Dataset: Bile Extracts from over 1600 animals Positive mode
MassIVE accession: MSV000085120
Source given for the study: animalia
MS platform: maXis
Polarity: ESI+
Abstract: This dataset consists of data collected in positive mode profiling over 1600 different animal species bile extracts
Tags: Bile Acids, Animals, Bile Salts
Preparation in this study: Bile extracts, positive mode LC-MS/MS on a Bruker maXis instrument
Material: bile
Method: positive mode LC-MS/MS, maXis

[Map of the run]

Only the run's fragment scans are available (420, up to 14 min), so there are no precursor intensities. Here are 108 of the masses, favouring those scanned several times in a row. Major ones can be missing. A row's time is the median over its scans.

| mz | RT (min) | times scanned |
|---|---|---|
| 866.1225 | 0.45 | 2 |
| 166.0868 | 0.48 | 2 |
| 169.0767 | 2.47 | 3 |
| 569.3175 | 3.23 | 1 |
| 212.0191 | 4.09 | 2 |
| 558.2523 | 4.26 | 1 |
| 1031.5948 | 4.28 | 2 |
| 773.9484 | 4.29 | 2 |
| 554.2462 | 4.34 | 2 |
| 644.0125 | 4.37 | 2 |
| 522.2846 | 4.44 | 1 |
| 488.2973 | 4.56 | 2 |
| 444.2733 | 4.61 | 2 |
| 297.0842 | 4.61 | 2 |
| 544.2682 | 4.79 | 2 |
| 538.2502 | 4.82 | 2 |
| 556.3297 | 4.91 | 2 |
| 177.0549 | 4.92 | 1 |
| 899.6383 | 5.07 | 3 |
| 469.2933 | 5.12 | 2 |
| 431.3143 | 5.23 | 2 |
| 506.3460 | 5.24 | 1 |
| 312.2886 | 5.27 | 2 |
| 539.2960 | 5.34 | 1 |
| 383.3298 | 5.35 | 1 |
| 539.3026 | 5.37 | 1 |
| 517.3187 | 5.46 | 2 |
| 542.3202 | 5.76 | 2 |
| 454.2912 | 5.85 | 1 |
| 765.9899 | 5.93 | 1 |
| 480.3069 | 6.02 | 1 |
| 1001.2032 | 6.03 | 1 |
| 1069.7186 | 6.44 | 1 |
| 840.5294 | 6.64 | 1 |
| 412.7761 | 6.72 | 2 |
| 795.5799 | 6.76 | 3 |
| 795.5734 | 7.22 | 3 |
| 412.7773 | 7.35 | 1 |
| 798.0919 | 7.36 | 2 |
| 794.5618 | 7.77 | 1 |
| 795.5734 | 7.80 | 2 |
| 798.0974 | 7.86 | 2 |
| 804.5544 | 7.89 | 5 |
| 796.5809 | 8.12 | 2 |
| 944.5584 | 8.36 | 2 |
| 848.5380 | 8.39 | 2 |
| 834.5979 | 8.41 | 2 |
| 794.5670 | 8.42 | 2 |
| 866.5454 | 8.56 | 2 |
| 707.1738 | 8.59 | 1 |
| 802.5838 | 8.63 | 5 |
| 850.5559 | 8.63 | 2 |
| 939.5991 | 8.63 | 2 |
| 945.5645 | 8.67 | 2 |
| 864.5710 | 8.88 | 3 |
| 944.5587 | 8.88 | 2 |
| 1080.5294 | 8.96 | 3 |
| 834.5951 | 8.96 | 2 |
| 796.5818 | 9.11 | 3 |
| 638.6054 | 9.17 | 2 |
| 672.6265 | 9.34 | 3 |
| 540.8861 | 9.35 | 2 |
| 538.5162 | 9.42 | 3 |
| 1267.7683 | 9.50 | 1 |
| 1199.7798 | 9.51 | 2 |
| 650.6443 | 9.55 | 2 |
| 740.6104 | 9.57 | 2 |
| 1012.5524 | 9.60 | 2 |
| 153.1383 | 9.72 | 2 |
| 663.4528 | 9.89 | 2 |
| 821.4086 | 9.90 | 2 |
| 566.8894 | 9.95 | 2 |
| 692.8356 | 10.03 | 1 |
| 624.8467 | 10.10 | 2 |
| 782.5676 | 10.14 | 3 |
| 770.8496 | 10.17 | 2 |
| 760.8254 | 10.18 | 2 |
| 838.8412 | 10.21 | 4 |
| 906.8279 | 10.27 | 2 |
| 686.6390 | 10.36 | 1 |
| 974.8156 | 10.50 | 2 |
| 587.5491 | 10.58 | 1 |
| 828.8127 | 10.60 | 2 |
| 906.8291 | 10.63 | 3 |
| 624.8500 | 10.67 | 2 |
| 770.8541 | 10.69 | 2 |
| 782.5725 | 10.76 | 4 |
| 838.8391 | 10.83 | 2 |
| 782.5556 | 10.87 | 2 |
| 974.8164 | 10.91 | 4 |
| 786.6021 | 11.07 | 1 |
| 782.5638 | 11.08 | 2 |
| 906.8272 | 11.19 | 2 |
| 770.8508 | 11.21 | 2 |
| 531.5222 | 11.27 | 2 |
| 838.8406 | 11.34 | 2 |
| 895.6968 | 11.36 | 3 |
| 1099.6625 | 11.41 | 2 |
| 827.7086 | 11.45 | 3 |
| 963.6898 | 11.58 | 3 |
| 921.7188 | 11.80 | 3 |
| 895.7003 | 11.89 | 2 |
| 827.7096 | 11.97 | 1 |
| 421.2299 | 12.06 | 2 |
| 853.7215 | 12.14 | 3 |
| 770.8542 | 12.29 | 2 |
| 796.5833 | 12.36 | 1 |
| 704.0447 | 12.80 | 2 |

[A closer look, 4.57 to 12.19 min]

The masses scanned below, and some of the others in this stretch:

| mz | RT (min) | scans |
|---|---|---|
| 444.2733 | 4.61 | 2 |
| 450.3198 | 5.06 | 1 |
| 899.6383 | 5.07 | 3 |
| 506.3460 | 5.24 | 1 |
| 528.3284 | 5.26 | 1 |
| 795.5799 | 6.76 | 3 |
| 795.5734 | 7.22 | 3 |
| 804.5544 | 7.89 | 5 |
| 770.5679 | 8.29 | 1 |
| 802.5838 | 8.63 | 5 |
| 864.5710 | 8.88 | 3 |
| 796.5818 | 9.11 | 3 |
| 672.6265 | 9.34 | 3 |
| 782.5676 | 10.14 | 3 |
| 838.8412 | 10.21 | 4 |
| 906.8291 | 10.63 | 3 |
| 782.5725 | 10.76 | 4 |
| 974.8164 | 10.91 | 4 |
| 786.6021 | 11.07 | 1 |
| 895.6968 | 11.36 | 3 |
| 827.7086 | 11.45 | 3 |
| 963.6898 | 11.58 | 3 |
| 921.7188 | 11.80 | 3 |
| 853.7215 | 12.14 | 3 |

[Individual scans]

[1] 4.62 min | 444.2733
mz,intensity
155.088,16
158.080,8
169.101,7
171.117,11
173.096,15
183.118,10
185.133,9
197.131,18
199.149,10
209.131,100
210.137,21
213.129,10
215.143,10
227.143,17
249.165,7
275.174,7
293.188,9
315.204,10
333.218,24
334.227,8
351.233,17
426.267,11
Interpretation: Composition C26H38NO5+; not identified further. (p = 1.00). Class: Steroids and steroid derivatives.
Peak formulas, by exact mass:
158.080 = C7H12NO3+
169.101 = C13H13+
171.117 = C13H15+
173.096 = C12H13O+
183.118 = C14H15+
185.133 = C14H17+
197.131 = C15H17+
199.149 = C15H19+
209.131 = C16H17+
215.143 = C15H19O+
227.143 = C16H19O+
249.165 = C19H21+
293.188 = C21H25O+
351.233 = C24H31O2+ (loss of C2H7NO3)
426.267 = C26H36NO4+ (loss of H2O)

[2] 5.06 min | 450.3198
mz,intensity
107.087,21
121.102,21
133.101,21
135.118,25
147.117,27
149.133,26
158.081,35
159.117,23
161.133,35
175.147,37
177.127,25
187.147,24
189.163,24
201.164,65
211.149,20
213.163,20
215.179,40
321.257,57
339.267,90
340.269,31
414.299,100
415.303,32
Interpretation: Composition C26H44NO5+; not identified further. (p = 1.00). Class: Steroids and steroid derivatives. Possibly formed in the source.
Peak formulas, by exact mass:
121.102 = C9H13+
133.101 = C10H13+
135.118 = C10H15+
147.117 = C11H15+
149.133 = C11H17+
158.081 = C7H12NO3+
159.117 = C12H15+
161.133 = C12H17+
175.147 = C13H19+
177.127 = C12H17O+
187.147 = C14H19+
189.163 = C14H21+
201.164 = C15H21+
211.149 = C16H19+
213.163 = C16H21+
215.179 = C16H23+
321.257 = C24H33+
339.267 = C24H35O+
414.299 = C26H40NO3+ (loss of 2 H2O)

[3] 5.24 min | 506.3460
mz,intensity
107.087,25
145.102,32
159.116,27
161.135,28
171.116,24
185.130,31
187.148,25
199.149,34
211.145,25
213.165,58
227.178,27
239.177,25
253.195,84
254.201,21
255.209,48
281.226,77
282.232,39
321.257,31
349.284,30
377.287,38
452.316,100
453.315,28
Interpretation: Composition C29H48NO6+; not identified further. (p = 0.99). Class: Steroids and steroid derivatives.
Peak formulas, by exact mass:
145.102 = C11H13+
159.116 = C12H15+
171.116 = C13H15+
187.148 = C14H19+
199.149 = C15H19+
213.165 = C16H21+
227.178 = C17H23+
253.195 = C19H25+
255.209 = C19H27+
281.226 = C21H29+
377.287 = C20H41O6+
452.316 = C29H42NO3+ (loss of 3 H2O)

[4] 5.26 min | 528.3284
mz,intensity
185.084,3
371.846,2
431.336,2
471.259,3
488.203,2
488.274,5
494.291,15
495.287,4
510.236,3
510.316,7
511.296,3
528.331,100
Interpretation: Composition C29H47NNaO6+; not identified further. (p = 0.97). Class: Steroids and steroid derivatives. Another ion of the same compound would help confirm this.
Peak formulas, by exact mass:
185.084 = C12H11NO+•
471.259 = C25H38NNaO6+•
510.316 = C29H45NNaO5+ (loss of H2O)
528.331 = precursor

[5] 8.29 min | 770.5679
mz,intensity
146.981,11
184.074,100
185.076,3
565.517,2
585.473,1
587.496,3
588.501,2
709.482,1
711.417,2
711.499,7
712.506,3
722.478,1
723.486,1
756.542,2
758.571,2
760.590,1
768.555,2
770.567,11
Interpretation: C43H81NO8P+; most likely C43H80NO8P as [M+H]+. No structure assigned. (p = 0.91). Class: Glycerophospholipids.
Peak formulas, by exact mass:
184.074 = C5H15NO4P+
711.499 = C40H72O8P+ (loss of C3H9N)
770.567 = precursor

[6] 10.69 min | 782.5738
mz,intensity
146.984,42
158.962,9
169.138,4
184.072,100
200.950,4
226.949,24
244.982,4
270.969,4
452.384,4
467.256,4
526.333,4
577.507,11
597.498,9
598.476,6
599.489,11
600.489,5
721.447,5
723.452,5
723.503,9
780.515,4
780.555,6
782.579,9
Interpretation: Tentatively the lipid PC 36:4 (C44H80NO8P, [M+H]+). This scan alone may not settle the call. (p = 0.70).
Peak formulas, by exact mass:
146.984 = C4H4O4P+
184.072 = C5H15NO4P+
597.498 = C36H70O4P+

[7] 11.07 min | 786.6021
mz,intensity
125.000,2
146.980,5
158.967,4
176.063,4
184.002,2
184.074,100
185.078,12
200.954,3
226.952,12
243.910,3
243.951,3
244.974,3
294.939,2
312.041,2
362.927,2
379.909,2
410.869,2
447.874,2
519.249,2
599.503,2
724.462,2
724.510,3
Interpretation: Composition C44H85NO8P+; not identified further. (p = 0.93) Class: Glycerophospholipids.

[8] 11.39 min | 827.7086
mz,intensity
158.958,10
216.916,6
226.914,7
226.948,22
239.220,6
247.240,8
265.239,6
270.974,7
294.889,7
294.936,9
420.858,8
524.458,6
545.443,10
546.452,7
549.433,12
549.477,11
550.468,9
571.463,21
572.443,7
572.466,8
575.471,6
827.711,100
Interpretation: Best ion formula, uncertain: C53H95O6+.

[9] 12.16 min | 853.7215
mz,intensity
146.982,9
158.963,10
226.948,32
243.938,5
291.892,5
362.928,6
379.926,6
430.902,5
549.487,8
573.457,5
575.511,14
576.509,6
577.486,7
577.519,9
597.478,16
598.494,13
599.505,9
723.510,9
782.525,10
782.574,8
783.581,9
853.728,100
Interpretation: Best ion formula, uncertain: C55H97O6+. This scan alone may not settle the call.

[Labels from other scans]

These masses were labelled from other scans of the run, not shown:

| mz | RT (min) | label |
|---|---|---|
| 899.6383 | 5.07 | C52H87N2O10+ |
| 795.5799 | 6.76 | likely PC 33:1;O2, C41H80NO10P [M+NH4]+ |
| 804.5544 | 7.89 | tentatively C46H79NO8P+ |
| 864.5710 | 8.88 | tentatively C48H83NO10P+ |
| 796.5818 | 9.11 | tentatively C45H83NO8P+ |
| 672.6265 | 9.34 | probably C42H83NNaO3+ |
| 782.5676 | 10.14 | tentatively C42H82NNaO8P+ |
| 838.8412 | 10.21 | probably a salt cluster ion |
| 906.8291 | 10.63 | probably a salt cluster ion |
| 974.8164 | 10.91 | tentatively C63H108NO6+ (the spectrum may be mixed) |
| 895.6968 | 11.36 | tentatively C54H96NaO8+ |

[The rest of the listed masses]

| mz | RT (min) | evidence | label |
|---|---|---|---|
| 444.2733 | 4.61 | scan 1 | C26H38NO5+ |
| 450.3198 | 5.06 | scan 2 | C26H44NO5+ |
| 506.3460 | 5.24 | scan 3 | C29H48NO6+ |
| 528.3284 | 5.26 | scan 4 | probably C29H47NNaO6+ |
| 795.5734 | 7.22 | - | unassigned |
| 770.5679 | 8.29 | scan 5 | probably C43H80NO8P [M+H]+ |
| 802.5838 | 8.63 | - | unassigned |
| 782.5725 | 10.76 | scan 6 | tentatively PC 36:4, C44H80NO8P [M+H]+ |
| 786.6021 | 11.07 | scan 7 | C44H85NO8P+ |
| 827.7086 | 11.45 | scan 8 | tentatively C53H95O6+ |
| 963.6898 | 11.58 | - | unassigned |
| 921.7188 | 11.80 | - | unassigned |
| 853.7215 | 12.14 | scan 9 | tentatively C55H97O6+ |